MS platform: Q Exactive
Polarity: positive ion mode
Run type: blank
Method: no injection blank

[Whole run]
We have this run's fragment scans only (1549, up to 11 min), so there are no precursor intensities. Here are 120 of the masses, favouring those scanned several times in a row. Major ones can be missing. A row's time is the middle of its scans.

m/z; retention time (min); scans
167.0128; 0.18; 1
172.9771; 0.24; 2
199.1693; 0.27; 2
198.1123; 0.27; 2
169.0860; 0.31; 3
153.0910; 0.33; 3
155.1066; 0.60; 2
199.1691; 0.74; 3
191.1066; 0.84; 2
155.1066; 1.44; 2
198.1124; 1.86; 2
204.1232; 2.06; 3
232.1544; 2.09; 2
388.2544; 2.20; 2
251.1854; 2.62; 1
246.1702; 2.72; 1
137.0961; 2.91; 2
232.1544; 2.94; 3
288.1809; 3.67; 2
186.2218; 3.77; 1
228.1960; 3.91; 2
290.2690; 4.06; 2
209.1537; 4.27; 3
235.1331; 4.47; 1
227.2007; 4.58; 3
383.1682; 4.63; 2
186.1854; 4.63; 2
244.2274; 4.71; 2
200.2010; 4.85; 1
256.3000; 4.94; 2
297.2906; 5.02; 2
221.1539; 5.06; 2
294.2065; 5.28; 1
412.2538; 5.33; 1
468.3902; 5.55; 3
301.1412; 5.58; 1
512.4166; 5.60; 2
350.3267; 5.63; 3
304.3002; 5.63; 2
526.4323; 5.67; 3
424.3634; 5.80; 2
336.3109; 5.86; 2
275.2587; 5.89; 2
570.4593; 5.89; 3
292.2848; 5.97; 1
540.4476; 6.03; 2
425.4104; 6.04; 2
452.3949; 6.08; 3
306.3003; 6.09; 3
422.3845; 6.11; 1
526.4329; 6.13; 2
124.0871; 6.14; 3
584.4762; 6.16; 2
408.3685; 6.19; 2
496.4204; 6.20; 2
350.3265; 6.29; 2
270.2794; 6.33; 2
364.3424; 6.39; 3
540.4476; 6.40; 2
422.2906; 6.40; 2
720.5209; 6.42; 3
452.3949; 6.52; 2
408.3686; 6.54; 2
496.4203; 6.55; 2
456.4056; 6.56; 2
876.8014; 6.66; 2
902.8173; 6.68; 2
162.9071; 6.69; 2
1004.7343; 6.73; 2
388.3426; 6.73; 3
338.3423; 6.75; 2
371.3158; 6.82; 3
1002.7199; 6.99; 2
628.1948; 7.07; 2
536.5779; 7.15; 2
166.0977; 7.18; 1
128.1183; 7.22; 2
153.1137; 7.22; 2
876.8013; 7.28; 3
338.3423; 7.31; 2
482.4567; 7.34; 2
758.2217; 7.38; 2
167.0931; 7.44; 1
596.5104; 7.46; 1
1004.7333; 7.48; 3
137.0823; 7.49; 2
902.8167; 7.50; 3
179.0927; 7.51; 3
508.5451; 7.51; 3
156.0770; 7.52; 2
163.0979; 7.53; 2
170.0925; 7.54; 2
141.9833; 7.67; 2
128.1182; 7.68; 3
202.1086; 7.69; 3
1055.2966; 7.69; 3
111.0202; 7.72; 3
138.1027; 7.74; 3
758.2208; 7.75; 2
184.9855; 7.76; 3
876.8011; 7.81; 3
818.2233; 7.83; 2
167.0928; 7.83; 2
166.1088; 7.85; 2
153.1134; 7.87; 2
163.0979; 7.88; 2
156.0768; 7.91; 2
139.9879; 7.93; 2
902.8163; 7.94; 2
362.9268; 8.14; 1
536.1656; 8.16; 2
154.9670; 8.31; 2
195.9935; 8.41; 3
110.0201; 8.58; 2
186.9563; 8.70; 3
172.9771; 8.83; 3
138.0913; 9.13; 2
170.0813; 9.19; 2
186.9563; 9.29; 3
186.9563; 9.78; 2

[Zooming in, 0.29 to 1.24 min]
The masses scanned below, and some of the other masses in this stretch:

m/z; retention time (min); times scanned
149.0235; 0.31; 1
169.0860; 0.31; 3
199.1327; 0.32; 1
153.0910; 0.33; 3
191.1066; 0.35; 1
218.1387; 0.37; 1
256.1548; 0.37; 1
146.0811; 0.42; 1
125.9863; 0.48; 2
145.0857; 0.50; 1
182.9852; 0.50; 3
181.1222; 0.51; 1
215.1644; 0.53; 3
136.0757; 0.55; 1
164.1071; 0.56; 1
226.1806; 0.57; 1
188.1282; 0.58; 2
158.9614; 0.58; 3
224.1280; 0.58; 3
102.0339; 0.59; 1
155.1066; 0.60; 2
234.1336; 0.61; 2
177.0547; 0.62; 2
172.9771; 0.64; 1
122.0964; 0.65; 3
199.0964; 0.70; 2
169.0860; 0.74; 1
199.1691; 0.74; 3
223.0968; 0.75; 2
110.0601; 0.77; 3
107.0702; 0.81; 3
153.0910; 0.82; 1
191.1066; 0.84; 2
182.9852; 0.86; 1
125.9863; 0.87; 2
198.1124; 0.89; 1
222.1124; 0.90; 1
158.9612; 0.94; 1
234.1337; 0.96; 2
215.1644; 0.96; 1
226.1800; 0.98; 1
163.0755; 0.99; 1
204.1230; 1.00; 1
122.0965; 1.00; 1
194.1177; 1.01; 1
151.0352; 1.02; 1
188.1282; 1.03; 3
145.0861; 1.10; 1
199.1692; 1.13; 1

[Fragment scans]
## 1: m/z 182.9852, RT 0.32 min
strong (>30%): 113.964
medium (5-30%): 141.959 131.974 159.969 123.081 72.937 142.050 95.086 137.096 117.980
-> Reads as inorganic or metal-containing ion. Confidence 0.80.

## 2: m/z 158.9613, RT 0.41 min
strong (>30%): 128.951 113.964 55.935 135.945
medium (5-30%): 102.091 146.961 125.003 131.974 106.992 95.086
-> Reads as salt cluster ion. Confidence 0.80.

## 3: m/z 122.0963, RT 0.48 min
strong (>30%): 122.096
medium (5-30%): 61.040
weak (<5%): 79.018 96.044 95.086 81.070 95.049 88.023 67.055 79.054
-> Tentative composition C8H12N+. This spectrum alone may not be enough to confirm it.

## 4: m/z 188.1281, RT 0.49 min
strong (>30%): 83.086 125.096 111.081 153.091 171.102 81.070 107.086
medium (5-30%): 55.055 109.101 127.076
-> The ion is C9H18NO3+. Confidence 1.00.
Peak assignments:
  m/z 55.055 C4H7+
  m/z 81.070 C6H9+
  m/z 83.086 C6H11+
  m/z 107.086 C8H11+
  m/z 109.101 C8H13+ loss of CH5NO3
  m/z 111.081 C7H11O+ loss of C2H7NO2
  m/z 125.096 C8H13O+ loss of CH5NO2
  m/z 127.076 C7H11O2+ loss of C2H7NO
  m/z 153.091 C9H13O2+ loss of H2O + NH3
  m/z 171.102 C9H15O3+ loss of NH3

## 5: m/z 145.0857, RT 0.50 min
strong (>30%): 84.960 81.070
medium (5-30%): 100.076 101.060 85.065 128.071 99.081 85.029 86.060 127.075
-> Ion C7H13O3+, likely [M+H]+ of C7H12O3; structure open.

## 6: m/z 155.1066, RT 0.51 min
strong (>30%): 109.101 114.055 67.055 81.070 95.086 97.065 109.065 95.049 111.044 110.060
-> Ion C9H15O2+, likely [M+H]+ of C9H14O2; structure open. Confidence 0.97.
Peak assignments:
  m/z 67.055 C5H7+ loss of C4H8O2
  m/z 81.070 C6H9+ loss of C3H6O2
  m/z 95.049 C6H7O+ loss of C3H8O
  m/z 95.086 C7H11+ loss of C2H4O2
  m/z 97.065 C6H9O+ loss of C3H6O
  m/z 109.065 C7H9O+ loss of C2H6O
  m/z 109.101 C8H13+ loss of CH2O2
  m/z 111.044 C6H7O2+ loss of C3H8

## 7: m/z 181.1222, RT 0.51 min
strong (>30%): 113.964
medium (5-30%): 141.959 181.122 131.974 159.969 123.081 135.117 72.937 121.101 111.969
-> Tentative composition C11H17O2+. This spectrum alone may not be enough to confirm it. Much of the strong signal is not assigned to this ion.

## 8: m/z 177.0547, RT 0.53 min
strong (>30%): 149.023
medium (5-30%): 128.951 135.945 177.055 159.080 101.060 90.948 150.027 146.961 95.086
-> Tentative composition C10H9O3+. Possibly formed in the source. Confidence 0.80.
Peak assignments:
  m/z 149.023 C8H5O3+ loss of C2H4
  m/z 177.055 C10H9O3+ (precursor)

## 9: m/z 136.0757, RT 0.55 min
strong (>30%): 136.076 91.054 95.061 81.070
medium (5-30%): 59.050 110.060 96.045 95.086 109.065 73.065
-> The ion is C8H10NO+. Confidence 0.96.
Peak assignments:
  m/z 59.050 C3H7O+ loss of C5H3N
  m/z 81.070 C6H9+ loss of C2HNO
  m/z 91.054 C7H7+ loss of CH3NO
  m/z 96.045 C5H6NO+ loss of C3H4
  m/z 109.065 C7H9O+ loss of HCN
  m/z 110.060 C6H8NO+ loss of C2H2
  m/z 136.076 C8H10NO+ (precursor)

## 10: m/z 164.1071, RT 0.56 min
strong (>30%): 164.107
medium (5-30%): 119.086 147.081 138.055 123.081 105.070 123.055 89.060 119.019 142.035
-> The ion is C10H14NO+. Confidence 0.97.
Peak assignments:
  m/z 105.070 C8H9+ loss of C2H5NO
  m/z 119.086 C9H11+ loss of CH3NO
  m/z 123.081 C8H11O+ loss of C2H3N
  m/z 147.081 C10H11O+ loss of NH3
  m/z 164.107 C10H14NO+ (precursor)

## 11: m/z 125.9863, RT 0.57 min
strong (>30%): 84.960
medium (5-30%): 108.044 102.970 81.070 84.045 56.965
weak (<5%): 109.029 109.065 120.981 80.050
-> Reads as calcium adduct ion (CaC3H4NO2+). Confidence 0.65.

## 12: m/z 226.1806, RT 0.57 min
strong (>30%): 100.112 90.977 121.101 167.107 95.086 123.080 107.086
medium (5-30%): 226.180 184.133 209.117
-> The ion is C13H24NO2+. Confidence 0.92.
Peak assignments:
  m/z 95.086 C7H11+
  m/z 107.086 C8H11+
  m/z 121.101 C9H13+
  m/z 123.080 C8H11O+
  m/z 167.107 C10H15O2+ loss of C3H9N
  m/z 184.133 C10H18NO2+ loss of C3H6
  m/z 226.180 C13H24NO2+ (precursor)

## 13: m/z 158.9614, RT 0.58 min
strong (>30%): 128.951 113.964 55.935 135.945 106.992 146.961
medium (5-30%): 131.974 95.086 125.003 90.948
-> Reads as salt cluster ion. Confidence 0.80.

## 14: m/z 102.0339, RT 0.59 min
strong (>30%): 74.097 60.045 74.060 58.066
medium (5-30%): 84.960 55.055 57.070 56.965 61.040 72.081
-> Unassigned.

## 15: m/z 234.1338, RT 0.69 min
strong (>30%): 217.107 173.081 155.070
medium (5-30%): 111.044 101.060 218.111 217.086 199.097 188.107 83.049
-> The ion is C10H20NO5+. Confidence 1.00.
Peak assignments:
  m/z 83.049 C5H7O+
  m/z 101.060 C5H9O2+
  m/z 111.044 C6H7O2+
  m/z 155.070 C8H11O3+
  m/z 173.081 C8H13O4+ loss of C2H7NO
  m/z 199.097 C10H15O4+ loss of H2O + NH3
  m/z 217.107 C10H17O5+ loss of NH3

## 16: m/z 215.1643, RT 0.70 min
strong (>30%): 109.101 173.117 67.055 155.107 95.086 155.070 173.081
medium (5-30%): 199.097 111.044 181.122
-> Ion C12H23O3+, likely [M+H]+ of C12H22O3; structure open. Confidence 0.98.
Peak assignments:
  m/z 67.055 C5H7+
  m/z 95.086 C7H11+
  m/z 109.101 C8H13+
  m/z 111.044 C6H7O2+
  m/z 155.107 C9H15O2+ loss of C3H8O
  m/z 173.117 C9H17O3+ loss of C3H6
  m/z 181.122 C11H17O2+

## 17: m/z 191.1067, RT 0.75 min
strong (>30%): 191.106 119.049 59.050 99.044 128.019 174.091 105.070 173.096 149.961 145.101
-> The ion is best explained as C12H15O2+.
Peak assignments:
  m/z 59.050 C3H7O+
  m/z 99.044 C5H7O2+ loss of C7H8
  m/z 105.070 C8H9+ loss of C4H6O2
  m/z 119.049 C8H7O+ loss of C4H8O
  m/z 145.101 C11H13+ loss of CH2O2
  m/z 173.096 C12H13O+ loss of H2O
  m/z 191.106 C12H15O2+ (precursor)

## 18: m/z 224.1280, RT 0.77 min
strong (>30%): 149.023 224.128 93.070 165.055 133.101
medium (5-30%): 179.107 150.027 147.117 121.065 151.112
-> Tentative composition C12H18NO3+. A better scan would help confirm this. Confidence 0.86.
Peak assignments:
  m/z 93.070 C7H9+
  m/z 121.065 C8H9O+
  m/z 133.101 C10H13+ loss of C2H5NO3
  m/z 147.117 C11H15+ loss of CH3NO3
  m/z 151.112 C10H15O+ loss of C2H3NO2
  m/z 165.055 C9H9O3+ loss of C3H9N
  m/z 179.107 C11H15O2+ loss of CH3NO
  m/z 224.128 C12H18NO3+ (precursor)

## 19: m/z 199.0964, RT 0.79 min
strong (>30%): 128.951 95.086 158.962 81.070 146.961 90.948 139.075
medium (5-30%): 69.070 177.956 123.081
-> Tentative composition C10H15O4+. Another ion of the same compound would help confirm this.

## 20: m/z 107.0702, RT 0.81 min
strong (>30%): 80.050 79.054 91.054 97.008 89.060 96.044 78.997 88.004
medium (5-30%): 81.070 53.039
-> Ion C4H11O3+, likely [M+H]+ of C4H10O3; structure open. Much of the strong signal is not assigned to this ion.

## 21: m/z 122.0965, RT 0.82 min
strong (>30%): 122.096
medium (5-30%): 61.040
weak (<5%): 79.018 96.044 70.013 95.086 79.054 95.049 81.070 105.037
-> Tentative composition C8H12N+. This spectrum alone may not be enough to confirm it.

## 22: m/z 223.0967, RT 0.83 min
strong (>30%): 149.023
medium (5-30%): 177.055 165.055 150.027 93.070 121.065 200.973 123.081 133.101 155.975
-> Likely Diethyl phthalate, CCOC(=O)c1ccccc1C(=O)OCC (C12H14O4, [M+H]+). Confidence 0.77.
Ranked candidates for C12H14O4 [M+H]+:
  Diethyl phthalate, CCOC(=O)c1ccccc1C(=O)OCC 77%
  not listed 23%
Peak assignments:
  m/z 93.070 C7H9+
  m/z 121.065 C8H9O+
  m/z 123.081 C8H11O+
  m/z 133.101 C10H13+ loss of C2H2O4
  m/z 149.023 C8H5O3+ loss of C4H10O
  m/z 165.055 C9H9O3+ loss of C3H6O
  m/z 177.055 C10H9O3+ loss of C2H6O

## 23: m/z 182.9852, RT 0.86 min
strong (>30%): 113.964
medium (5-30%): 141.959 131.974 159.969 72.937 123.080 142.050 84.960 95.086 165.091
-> Reads as inorganic or metal-containing ion. Confidence 0.80.

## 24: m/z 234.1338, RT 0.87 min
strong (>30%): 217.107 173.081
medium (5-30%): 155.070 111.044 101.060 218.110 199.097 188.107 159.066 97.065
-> The ion is C10H20NO5+. Confidence 1.00.
Peak assignments:
  m/z 97.065 C6H9O+
  m/z 101.060 C5H9O2+
  m/z 111.044 C6H7O2+
  m/z 155.070 C8H11O3+
  m/z 159.066 C7H11O4+ loss of C3H9NO
  m/z 173.081 C8H13O4+ loss of C2H7NO
  m/z 199.097 C10H15O4+ loss of H2O + NH3
  m/z 217.107 C10H17O5+ loss of NH3

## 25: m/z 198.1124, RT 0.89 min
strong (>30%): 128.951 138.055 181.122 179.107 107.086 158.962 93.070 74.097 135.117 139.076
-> Tentative composition C10H16NO3+. Confidence 0.88.
Peak assignments:
  m/z 93.070 C7H9+
  m/z 107.086 C8H11+ loss of C2H5NO3
  m/z 139.076 C8H11O2+ loss of C2H5NO

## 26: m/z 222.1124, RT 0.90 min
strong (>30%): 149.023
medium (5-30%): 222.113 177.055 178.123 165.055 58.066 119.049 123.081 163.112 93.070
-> Ion C12H16NO3+, likely [M+H]+ of C12H15NO3; structure open. Confidence 0.81.
Peak assignments:
  m/z 58.066 C3H8N+
  m/z 93.070 C7H9+
  m/z 119.049 C8H7O+
  m/z 123.081 C8H11O+ loss of C4H5NO2
  m/z 149.023 C8H5O3+ loss of C4H11N
  m/z 163.112 C11H15O+ loss of CHNO2
  m/z 165.055 C9H9O3+ loss of C3H7N
  m/z 177.055 C10H9O3+ loss of C2H7N
  m/z 178.123 C11H16NO+ loss of CO2
  m/z 222.113 C12H16NO3+ (precursor)

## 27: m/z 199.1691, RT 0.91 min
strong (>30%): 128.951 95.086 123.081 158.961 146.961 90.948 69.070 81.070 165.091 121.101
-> Tentative composition C12H23O2+. A better scan would help confirm this. Much of the strong signal is not assigned to this ion.

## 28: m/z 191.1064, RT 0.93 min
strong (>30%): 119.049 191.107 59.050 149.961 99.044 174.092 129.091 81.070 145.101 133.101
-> Tentative composition C12H15O2+. Confidence 0.86.
Peak assignments:
  m/z 59.050 C3H7O+
  m/z 81.070 C6H9+
  m/z 99.044 C5H7O2+ loss of C7H8
  m/z 119.049 C8H7O+ loss of C4H8O
  m/z 133.101 C10H13+ loss of C2H2O2
  m/z 145.101 C11H13+ loss of CH2O2
  m/z 191.107 C12H15O2+ (precursor)

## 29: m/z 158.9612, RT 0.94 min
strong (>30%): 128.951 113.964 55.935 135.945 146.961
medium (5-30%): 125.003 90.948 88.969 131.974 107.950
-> Reads as inorganic or metal-containing ion. Confidence 0.80.

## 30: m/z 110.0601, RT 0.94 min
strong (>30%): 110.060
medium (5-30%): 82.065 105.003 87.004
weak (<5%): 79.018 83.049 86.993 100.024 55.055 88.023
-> The ion is C6H8NO+. A better scan would help confirm this. Confidence 0.98.
Peak assignments:
  m/z 55.055 C4H7+ loss of C2HNO
  m/z 79.018 C5H3O+ loss of CH5N
  m/z 82.065 C5H8N+ loss of CO
  m/z 83.049 C5H7O+ loss of HCN
  m/z 110.060 C6H8NO+ (precursor)

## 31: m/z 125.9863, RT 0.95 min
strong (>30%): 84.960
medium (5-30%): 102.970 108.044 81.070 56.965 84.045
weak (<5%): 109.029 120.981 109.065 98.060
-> Reads as calcium adduct ion (CaC3H4NO2+). Confidence 0.65.

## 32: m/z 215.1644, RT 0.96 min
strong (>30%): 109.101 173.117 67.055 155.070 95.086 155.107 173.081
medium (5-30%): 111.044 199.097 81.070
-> Ion C12H23O3+, likely [M+H]+ of C12H22O3; structure open. Confidence 0.99.
Peak assignments:
  m/z 67.055 C5H7+
  m/z 81.070 C6H9+
  m/z 95.086 C7H11+
  m/z 109.101 C8H13+
  m/z 111.044 C6H7O2+
  m/z 155.107 C9H15O2+ loss of C3H8O
  m/z 173.117 C9H17O3+ loss of C3H6

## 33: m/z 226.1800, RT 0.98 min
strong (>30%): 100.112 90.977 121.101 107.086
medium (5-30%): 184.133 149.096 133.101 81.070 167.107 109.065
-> The ion is C13H24NO2+. Confidence 0.92.
Peak assignments:
  m/z 81.070 C6H9+
  m/z 107.086 C8H11+
  m/z 109.065 C7H9O+
  m/z 121.101 C9H13+
  m/z 133.101 C10H13+
  m/z 149.096 C10H13O+
  m/z 167.107 C10H15O2+ loss of C3H9N
  m/z 184.133 C10H18NO2+ loss of C3H6

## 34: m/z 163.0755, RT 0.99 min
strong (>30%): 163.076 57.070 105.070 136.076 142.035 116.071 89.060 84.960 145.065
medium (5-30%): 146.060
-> The ion is C10H11O2+.

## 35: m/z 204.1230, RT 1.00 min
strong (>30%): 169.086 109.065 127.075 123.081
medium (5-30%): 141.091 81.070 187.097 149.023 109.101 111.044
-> Ion C9H18NO4+, likely [M+NH4]+ of C9H14O4; structure open. Confidence 0.98.
Ranked candidates for C9H14O4 [M+NH4]+:
  1,1-Cyclopentanediacetic acid, O=C(O)CC1(CC(=O)O)CCCC1 19%
  not listed 81%
Peak assignments:
  m/z 81.070 C6H9+
  m/z 109.065 C7H9O+
  m/z 109.101 C8H13+ loss of CH5NO4
  m/z 111.044 C6H7O2+
  m/z 123.081 C8H11O+
  m/z 127.075 C7H11O2+ loss of C2H7NO2
  m/z 141.091 C8H13O2+ loss of CH5NO2
  m/z 169.086 C9H13O3+ loss of H2O + NH3
  m/z 187.097 C9H15O4+ loss of NH3

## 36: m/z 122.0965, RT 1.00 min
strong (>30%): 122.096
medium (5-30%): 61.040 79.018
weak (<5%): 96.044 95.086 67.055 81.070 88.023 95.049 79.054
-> Tentative composition C8H12N+. This spectrum alone may not be enough to confirm it.

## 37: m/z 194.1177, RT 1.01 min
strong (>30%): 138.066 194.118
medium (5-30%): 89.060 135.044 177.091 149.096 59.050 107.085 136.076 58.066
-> The ion is C11H16NO2+.

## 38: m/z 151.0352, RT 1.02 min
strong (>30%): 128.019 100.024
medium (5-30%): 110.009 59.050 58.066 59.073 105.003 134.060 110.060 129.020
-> Reads as magnesium adduct ion (MgC5H7N2O2+). Confidence 0.79.

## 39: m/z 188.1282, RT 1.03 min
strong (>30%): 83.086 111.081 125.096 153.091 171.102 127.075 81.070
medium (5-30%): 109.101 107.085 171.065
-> The ion is C9H18NO3+. Confidence 1.00.
Peak assignments:
  m/z 81.070 C6H9+
  m/z 83.086 C6H11+
  m/z 107.085 C8H11+
  m/z 109.101 C8H13+ loss of CH5NO3
  m/z 111.081 C7H11O+ loss of C2H7NO2
  m/z 125.096 C8H13O+ loss of CH5NO2
  m/z 127.075 C7H11O2+ loss of C2H7NO
  m/z 153.091 C9H13O2+ loss of H2O + NH3
  m/z 171.102 C9H15O3+ loss of NH3

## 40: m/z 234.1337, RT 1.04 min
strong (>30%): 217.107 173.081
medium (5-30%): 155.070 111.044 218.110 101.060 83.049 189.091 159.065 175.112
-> The ion is C10H20NO5+. Confidence 1.00.
Peak assignments:
  m/z 83.049 C5H7O+
  m/z 101.060 C5H9O2+
  m/z 111.044 C6H7O2+
  m/z 155.070 C8H11O3+
  m/z 159.065 C7H11O4+ loss of C3H9NO
  m/z 173.081 C8H13O4+ loss of C2H7NO
  m/z 217.107 C10H17O5+ loss of NH3

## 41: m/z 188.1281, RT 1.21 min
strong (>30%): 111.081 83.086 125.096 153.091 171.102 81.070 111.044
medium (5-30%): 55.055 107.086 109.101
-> Ion C9H18NO3+, likely [M+NH4]+ of C9H14O3; structure open. Confidence 0.95.
Peak assignments:
  m/z 55.055 C4H7+
  m/z 81.070 C6H9+
  m/z 83.086 C6H11+
  m/z 107.086 C8H11+
  m/z 109.101 C8H13+ loss of CH5NO3
  m/z 111.044 C6H7O2+
  m/z 111.081 C7H11O+ loss of C2H7NO2
  m/z 125.096 C8H13O+ loss of CH5NO2
  m/z 153.091 C9H13O2+ loss of H2O + NH3
  m/z 171.102 C9H15O3+ loss of NH3

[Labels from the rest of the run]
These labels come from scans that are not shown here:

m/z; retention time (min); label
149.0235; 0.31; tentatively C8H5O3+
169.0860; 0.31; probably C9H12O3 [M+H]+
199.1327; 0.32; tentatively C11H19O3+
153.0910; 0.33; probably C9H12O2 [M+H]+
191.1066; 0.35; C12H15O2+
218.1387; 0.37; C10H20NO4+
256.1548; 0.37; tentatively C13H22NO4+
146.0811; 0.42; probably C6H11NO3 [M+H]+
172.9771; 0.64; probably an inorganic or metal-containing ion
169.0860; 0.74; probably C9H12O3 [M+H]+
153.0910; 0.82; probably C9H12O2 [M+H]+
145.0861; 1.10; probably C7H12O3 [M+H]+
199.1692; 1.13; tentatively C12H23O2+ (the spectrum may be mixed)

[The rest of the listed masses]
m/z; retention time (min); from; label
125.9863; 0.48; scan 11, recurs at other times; probably a calcium adduct ion (perhaps background, or a peak's tail)
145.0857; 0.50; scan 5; probably C7H12O3 [M+H]+
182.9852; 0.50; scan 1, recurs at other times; probably an inorganic or metal-containing ion (perhaps background, or a peak's tail)
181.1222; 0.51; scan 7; tentatively C11H17O2+ (the spectrum may be mixed)
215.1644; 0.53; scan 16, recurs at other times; probably C12H22O3 [M+H]+ (perhaps background, or a peak's tail)
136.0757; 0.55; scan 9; C8H10NO+
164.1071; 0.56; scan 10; C10H14NO+
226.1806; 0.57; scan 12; C13H24NO2+
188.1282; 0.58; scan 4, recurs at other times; C9H18NO3+ (perhaps background, or a peak's tail)
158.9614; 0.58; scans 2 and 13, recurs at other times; probably a salt cluster ion (perhaps background, or a peak's tail)
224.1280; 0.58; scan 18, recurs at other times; tentatively C12H18NO3+ (perhaps background, or a peak's tail)
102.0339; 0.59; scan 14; unlabelled
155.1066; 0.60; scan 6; probably C9H14O2 [M+H]+
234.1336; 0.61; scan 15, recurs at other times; C10H20NO5+ (perhaps background, or a peak's tail)
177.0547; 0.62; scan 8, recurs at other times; tentatively C10H9O3+ (perhaps background, or a peak's tail)
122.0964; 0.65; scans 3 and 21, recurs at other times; tentatively C8H12N+ (perhaps background, or a peak's tail)
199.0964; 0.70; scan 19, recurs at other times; tentatively C10H15O4+ (perhaps background, or a peak's tail)
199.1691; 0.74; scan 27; tentatively C12H23O2+ (the spectrum may be mixed)
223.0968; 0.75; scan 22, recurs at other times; likely Diethyl phthalate, C12H14O4 [M+H]+, usually a lab contaminant (perhaps background, or a peak's tail)
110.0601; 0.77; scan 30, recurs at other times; probably C6H8NO+ (perhaps background, or a peak's tail)
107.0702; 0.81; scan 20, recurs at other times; probably C4H10O3 [M+H]+ (the spectrum may be mixed) (perhaps background, or a peak's tail)
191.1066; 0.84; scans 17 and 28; C12H15O2+
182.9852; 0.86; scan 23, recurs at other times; probably an inorganic or metal-containing ion (perhaps background, or a peak's tail)
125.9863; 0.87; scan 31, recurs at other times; probably a calcium adduct ion (perhaps background, or a peak's tail)
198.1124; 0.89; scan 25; tentatively C10H16NO3+
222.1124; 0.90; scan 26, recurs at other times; probably C12H15NO3 [M+H]+ (perhaps background, or a peak's tail)
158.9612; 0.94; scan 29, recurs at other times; probably an inorganic or metal-containing ion (perhaps background, or a peak's tail)
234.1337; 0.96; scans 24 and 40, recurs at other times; C10H20NO5+ (perhaps background, or a peak's tail)
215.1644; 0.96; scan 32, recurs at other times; probably C12H22O3 [M+H]+ (perhaps background, or a peak's tail)
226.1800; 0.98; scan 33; C13H24NO2+
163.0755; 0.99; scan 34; probably C10H11O2+
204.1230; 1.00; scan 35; probably C9H14O4 [M+NH4]+
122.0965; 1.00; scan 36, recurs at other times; tentatively C8H12N+ (perhaps background, or a peak's tail)
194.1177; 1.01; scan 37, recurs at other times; probably C11H16NO2+ (perhaps background, or a peak's tail)
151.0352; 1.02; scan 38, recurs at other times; probably a magnesium adduct ion (perhaps background, or a peak's tail)
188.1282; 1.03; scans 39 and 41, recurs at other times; probably C9H14O3 [M+NH4]+ (perhaps background, or a peak's tail)